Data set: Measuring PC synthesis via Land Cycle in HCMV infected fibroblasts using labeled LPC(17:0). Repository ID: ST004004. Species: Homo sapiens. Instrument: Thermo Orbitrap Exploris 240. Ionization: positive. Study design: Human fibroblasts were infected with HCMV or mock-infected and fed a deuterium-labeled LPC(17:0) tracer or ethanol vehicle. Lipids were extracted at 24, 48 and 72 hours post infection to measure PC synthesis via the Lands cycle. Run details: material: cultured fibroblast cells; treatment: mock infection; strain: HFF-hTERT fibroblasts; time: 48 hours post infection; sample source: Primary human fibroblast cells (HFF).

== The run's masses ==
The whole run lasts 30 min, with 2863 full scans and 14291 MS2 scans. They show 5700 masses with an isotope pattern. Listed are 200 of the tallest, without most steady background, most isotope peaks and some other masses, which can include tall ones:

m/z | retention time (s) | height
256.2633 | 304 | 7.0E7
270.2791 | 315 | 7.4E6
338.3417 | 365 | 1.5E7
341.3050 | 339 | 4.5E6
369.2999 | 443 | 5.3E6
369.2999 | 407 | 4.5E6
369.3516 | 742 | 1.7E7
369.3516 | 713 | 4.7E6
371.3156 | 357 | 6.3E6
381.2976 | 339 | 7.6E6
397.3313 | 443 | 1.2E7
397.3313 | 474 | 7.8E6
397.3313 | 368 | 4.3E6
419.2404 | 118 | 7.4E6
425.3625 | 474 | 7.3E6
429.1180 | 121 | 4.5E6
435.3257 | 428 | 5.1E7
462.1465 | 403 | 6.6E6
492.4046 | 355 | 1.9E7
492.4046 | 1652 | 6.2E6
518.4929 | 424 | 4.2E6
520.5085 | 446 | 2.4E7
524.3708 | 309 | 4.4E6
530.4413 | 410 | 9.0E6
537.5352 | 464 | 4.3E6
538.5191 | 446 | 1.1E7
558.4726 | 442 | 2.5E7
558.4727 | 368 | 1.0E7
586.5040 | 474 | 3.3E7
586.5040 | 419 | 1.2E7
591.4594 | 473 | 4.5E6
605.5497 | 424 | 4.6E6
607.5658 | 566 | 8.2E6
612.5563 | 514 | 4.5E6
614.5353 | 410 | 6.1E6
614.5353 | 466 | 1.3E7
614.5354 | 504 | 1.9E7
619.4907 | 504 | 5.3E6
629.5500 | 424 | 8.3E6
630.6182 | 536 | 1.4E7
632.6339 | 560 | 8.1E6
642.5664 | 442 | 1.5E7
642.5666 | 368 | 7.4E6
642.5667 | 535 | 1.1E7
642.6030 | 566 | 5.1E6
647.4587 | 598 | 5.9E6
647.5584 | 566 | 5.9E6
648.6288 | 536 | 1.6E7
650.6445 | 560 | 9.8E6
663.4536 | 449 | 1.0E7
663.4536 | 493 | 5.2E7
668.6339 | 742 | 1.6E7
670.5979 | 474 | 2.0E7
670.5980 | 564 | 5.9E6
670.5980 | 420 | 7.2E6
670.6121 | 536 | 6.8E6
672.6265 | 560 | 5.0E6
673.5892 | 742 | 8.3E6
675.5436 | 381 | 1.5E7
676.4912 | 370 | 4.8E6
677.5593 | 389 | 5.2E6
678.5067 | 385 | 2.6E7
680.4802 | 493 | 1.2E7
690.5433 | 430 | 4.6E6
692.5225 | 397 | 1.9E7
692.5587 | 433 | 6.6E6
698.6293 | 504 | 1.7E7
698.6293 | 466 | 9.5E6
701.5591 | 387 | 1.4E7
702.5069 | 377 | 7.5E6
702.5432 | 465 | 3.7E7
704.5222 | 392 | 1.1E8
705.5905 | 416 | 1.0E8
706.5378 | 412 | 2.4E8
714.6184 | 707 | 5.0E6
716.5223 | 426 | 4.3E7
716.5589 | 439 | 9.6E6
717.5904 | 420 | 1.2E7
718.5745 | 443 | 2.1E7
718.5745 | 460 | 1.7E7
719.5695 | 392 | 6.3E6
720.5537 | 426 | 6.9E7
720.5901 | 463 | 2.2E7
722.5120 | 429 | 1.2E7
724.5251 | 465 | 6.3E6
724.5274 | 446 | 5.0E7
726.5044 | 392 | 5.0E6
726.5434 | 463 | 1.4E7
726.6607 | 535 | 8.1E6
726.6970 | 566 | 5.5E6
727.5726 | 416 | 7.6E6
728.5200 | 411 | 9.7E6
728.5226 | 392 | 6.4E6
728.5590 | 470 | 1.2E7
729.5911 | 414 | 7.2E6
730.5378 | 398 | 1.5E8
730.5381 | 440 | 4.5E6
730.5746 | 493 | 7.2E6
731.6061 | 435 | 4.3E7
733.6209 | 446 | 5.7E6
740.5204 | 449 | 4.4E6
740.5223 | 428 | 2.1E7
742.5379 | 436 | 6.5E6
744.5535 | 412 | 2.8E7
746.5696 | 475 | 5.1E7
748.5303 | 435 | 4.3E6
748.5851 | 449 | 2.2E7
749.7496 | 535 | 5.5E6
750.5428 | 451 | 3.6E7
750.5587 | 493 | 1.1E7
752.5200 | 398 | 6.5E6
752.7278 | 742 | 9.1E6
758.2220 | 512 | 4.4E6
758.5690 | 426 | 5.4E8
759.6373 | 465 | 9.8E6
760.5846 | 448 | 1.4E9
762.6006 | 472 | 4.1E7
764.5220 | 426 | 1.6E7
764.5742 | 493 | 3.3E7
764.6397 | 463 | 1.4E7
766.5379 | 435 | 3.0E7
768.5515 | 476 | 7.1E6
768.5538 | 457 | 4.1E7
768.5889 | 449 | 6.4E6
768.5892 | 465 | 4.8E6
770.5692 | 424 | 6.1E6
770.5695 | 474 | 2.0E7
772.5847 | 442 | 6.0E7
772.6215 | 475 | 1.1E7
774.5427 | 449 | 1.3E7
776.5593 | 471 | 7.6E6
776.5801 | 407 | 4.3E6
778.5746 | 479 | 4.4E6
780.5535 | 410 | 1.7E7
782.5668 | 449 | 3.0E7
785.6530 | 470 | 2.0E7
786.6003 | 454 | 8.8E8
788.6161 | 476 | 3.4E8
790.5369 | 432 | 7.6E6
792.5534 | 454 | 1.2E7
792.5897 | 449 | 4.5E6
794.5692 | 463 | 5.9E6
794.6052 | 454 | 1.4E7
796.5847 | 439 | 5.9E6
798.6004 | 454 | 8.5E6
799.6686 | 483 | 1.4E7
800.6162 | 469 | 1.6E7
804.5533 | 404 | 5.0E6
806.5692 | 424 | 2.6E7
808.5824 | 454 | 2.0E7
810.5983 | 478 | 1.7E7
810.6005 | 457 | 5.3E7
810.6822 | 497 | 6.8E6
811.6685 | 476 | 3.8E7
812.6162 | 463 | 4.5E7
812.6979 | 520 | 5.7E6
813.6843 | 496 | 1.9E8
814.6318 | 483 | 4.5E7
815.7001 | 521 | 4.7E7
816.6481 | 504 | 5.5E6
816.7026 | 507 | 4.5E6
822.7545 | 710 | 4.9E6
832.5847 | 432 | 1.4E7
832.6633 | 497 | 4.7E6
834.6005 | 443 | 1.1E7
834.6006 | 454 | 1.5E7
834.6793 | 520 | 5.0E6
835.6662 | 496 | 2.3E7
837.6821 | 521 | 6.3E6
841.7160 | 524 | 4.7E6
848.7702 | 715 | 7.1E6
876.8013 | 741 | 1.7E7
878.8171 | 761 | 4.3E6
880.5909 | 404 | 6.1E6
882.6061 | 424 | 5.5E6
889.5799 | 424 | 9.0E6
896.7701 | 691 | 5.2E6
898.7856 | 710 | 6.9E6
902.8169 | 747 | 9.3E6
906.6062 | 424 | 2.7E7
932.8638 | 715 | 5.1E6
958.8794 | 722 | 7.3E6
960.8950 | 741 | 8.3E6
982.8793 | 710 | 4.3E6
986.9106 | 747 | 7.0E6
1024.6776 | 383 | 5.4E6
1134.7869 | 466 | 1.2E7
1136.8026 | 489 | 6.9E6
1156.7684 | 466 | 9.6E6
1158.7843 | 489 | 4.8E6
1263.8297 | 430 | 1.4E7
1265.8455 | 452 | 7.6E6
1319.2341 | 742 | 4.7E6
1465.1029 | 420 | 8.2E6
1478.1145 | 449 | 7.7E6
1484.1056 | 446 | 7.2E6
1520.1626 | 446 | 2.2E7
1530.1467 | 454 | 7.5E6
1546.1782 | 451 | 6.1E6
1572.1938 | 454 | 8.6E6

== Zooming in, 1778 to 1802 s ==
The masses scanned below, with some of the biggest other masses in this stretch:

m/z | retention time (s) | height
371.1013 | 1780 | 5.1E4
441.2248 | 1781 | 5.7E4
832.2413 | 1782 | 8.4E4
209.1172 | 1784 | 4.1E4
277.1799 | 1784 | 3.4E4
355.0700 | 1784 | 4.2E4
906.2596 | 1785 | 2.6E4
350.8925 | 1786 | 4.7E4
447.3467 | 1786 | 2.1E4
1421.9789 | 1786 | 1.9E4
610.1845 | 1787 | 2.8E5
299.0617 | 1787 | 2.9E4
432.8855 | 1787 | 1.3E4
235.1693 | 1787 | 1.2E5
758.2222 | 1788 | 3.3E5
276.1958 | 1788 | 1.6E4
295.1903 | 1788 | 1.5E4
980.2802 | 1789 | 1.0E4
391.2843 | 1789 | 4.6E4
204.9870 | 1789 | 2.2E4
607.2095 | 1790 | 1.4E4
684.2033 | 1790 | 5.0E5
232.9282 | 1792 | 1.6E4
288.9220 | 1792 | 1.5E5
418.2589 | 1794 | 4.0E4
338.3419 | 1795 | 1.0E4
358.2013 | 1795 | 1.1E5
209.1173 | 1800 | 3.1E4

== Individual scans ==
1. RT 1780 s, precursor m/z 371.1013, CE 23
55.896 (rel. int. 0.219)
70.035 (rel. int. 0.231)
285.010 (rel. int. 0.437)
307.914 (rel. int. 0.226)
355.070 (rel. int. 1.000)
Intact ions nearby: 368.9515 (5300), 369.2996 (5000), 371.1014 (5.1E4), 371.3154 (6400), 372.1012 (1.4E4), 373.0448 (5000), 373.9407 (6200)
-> Likely siloxane background ion. This scan alone may not settle the call.

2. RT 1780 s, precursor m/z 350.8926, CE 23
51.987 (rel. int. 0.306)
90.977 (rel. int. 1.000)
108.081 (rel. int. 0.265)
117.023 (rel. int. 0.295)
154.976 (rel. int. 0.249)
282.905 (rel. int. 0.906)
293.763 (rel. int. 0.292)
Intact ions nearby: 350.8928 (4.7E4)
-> Likely inorganic or metal-containing ion.

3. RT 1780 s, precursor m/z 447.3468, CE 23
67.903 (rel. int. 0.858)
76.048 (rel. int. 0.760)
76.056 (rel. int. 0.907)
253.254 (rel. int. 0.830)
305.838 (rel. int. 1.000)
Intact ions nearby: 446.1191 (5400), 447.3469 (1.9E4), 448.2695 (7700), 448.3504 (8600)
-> Best ion formula, uncertain: C28H47O4+. Some main peaks are unassigned, so the spectrum may be mixed.

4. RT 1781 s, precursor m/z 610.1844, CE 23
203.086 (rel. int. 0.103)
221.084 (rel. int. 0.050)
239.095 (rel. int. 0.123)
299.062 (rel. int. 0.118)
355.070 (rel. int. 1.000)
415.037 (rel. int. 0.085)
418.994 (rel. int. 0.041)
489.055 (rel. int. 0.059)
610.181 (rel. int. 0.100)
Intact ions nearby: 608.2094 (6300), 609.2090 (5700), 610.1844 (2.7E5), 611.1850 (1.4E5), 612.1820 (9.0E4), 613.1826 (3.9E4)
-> Likely siloxane background ion.

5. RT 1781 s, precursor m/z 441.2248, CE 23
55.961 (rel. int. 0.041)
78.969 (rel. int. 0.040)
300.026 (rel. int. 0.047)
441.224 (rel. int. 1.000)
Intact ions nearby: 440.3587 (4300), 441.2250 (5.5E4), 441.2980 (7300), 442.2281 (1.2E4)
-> Best ion formula, uncertain: C24H34NaO6+. This ion alone may not settle the call.

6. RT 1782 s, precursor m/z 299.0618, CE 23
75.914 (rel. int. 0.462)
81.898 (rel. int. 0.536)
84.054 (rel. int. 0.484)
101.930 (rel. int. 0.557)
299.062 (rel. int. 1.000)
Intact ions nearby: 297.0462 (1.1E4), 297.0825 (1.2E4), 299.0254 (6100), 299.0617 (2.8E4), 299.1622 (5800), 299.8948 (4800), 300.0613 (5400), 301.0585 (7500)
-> Likely inorganic or metal-containing ion.

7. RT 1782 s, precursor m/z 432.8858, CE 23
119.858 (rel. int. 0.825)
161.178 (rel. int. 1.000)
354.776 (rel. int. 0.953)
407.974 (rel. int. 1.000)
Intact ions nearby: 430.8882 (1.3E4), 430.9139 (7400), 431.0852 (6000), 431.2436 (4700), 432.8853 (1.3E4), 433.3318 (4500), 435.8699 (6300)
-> Likely inorganic or metal-containing ion.

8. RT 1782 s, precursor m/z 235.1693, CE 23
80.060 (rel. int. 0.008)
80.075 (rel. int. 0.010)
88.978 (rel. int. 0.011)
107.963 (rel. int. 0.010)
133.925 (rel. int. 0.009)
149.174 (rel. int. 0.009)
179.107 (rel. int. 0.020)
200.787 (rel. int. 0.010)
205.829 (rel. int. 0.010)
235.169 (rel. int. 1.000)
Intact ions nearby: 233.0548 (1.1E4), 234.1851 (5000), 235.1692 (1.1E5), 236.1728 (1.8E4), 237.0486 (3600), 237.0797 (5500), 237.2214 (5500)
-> Ion C15H23O2+, likely [M+H]+ of C15H22O2; structure open.

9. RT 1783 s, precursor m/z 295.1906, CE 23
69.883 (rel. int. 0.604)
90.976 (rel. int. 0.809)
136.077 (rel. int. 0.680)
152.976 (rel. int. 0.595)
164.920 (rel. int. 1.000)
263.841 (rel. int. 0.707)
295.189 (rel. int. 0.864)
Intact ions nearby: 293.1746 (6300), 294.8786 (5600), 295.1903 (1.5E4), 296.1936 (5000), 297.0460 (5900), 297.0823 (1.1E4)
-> Best ion formula, uncertain: C17H27O4+. This ion alone may not settle the call. Some main peaks are unassigned, so the spectrum may be mixed.

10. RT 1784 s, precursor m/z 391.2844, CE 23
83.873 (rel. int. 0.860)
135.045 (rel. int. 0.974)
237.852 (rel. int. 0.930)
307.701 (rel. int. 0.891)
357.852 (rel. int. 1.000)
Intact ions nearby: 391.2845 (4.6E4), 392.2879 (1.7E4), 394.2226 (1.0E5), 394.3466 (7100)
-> Best ion formula, uncertain: C24H39O4+. Some main peaks are unassigned, so the spectrum may be mixed.

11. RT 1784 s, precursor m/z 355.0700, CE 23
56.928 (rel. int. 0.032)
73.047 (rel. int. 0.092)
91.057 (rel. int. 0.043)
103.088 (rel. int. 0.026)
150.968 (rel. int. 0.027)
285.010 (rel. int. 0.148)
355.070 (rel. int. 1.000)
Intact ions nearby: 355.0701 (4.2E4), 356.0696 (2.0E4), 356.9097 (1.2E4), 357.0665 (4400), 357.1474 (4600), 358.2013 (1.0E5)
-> Likely siloxane background ion.

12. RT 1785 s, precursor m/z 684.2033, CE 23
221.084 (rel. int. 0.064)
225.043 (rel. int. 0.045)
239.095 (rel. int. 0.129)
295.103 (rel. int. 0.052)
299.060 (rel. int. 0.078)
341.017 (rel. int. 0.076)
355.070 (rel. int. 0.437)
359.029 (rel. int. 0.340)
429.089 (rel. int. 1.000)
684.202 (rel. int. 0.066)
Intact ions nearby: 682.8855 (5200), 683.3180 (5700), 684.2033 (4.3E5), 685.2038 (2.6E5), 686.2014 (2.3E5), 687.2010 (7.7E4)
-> Likely siloxane background ion.

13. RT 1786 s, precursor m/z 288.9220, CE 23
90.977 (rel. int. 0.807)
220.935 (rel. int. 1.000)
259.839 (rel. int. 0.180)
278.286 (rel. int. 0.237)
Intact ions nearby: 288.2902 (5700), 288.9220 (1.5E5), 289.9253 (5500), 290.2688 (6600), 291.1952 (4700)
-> Likely inorganic or metal-containing ion.

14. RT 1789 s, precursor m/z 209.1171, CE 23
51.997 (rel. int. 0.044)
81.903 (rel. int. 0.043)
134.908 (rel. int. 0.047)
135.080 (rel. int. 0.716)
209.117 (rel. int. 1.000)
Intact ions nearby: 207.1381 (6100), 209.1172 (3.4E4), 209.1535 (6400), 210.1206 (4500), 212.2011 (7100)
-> Ion formula C12H17O3+; adduct and structure open.
Peak assignments: 209.117 precursor; 135.080 C9H11O+

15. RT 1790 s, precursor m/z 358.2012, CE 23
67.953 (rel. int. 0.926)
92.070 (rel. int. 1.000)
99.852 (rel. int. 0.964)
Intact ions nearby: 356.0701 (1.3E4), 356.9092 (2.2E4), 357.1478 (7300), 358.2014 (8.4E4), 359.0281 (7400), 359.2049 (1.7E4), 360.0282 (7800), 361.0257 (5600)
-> Ion formula C21H28NO4+; adduct and structure open.

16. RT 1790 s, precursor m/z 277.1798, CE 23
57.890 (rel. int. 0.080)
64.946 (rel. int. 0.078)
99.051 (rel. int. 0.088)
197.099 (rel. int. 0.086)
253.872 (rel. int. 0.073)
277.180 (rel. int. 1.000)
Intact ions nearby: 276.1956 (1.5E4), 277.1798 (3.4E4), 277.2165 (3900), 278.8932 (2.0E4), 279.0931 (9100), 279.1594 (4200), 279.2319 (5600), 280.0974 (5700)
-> Best ion formula, uncertain: C17H25O3+. This scan alone may not settle the call.

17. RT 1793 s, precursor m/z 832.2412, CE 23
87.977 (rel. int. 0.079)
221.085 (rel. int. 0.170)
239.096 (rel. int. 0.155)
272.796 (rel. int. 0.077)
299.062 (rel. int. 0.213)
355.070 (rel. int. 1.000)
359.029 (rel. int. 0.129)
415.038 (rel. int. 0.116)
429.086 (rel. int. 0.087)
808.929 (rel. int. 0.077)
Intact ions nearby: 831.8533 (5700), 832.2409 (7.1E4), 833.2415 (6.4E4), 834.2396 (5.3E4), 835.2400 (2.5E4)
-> Likely siloxane background ion.

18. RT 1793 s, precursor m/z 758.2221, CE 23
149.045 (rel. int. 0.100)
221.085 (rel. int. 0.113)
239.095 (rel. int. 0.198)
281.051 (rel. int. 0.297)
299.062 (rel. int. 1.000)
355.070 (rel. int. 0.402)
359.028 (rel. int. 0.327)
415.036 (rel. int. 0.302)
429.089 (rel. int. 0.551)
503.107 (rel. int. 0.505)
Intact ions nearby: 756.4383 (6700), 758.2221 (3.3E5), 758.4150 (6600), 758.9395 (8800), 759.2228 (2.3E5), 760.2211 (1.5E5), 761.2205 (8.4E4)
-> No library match. No confident formula.

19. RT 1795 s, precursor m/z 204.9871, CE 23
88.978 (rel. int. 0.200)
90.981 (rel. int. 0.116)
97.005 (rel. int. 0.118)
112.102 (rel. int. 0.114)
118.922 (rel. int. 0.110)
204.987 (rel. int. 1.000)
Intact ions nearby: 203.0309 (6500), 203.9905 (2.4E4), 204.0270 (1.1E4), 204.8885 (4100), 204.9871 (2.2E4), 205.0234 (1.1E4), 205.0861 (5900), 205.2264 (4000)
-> Likely inorganic or metal-containing ion. The spectrum may be mixed.

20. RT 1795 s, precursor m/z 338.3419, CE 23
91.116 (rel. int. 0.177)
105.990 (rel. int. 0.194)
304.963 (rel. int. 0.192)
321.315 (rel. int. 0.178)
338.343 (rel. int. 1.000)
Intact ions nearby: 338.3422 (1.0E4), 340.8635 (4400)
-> Best ion formula, uncertain: C22H44NO+.

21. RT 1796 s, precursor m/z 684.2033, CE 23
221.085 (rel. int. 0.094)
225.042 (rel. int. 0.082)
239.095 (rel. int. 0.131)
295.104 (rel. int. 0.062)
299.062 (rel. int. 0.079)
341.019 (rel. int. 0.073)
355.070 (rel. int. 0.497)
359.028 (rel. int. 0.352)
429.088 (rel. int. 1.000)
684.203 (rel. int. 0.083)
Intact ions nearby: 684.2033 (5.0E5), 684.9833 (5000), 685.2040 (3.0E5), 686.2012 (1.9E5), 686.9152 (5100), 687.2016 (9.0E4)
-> Likely siloxane background ion.

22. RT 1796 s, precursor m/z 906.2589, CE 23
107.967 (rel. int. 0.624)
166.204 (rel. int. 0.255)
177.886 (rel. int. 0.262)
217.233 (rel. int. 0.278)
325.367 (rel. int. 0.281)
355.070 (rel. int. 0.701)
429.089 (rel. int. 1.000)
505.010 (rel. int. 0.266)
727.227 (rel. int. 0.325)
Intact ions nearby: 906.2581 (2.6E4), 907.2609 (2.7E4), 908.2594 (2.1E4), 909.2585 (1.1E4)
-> Likely siloxane background ion. This scan alone may not settle the call.

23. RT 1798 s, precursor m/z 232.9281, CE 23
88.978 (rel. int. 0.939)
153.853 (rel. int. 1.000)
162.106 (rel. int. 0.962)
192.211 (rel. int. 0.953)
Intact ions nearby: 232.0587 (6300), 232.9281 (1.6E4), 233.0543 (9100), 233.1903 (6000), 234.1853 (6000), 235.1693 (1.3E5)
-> Best ion formula, uncertain: C5H3ClNaO5S+. This ion alone may not settle the call.

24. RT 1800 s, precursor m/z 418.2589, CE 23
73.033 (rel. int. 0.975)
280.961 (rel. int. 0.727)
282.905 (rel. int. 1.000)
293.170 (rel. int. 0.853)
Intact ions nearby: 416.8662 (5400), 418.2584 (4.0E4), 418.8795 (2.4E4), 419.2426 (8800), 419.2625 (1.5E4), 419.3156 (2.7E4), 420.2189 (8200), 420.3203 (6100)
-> Best ion formula, uncertain: C24H36NO5+. This ion alone may not settle the call. Some main peaks are unassigned, so the spectrum may be mixed.

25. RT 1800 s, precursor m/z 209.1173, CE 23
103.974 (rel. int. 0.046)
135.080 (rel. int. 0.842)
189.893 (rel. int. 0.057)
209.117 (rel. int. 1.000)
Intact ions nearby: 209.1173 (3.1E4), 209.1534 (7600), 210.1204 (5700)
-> Ion formula C12H17O3+; adduct and structure open.
Peak assignments: 209.117 precursor; 135.080 C9H11O+

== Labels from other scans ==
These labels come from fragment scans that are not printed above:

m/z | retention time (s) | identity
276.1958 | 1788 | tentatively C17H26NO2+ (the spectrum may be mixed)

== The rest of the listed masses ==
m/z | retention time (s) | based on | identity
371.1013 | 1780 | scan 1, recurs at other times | probably a siloxane background ion (perhaps background, or a peak's tail)
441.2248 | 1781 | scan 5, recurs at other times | tentatively C24H34NaO6+ (perhaps background, or a peak's tail)
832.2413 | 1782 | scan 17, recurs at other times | probably a siloxane background ion (perhaps background, or a peak's tail)
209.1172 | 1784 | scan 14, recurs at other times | C12H17O3+ (perhaps background, or a peak's tail)
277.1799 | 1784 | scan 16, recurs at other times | tentatively C17H25O3+ (perhaps background, or a peak's tail)
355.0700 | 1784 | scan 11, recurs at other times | probably a siloxane background ion (perhaps background, or a peak's tail)
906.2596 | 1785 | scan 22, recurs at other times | probably a siloxane background ion (perhaps background, or a peak's tail)
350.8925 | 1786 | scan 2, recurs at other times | probably an inorganic or metal-containing ion (perhaps background, or a peak's tail)
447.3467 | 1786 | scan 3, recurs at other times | tentatively C28H47O4+ (the spectrum may be mixed) (perhaps background, or a peak's tail)
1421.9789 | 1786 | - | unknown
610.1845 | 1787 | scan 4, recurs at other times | probably a siloxane background ion (perhaps background, or a peak's tail)
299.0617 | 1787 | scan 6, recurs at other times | probably an inorganic or metal-containing ion (perhaps background, or a peak's tail)
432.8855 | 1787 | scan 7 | probably an inorganic or metal-containing ion
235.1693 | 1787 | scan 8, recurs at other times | probably C15H22O2 [M+H]+ (perhaps background, or a peak's tail)
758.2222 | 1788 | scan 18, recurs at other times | unknown (perhaps background, or a peak's tail)
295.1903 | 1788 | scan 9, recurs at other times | tentatively C17H27O4+ (the spectrum may be mixed) (perhaps background, or a peak's tail)
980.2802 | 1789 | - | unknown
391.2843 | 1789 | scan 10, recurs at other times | tentatively C24H39O4+ (the spectrum may be mixed) (perhaps background, or a peak's tail)
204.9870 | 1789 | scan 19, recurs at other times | probably an inorganic or metal-containing ion (perhaps background, or a peak's tail)
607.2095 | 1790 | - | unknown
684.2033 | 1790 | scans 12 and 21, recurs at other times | probably a siloxane background ion (perhaps background, or a peak's tail)
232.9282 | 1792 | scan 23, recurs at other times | tentatively C5H3ClNaO5S+ (perhaps background, or a peak's tail)
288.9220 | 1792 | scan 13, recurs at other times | probably an inorganic or metal-containing ion (perhaps background, or a peak's tail)
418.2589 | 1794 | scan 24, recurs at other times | tentatively C24H36NO5+ (the spectrum may be mixed) (perhaps background, or a peak's tail)
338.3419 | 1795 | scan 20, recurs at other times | tentatively C22H44NO+ (perhaps background, or a peak's tail)
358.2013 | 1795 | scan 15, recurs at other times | probably C21H28NO4+ (perhaps background, or a peak's tail)
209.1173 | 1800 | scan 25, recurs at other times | C12H17O3+ (perhaps background, or a peak's tail)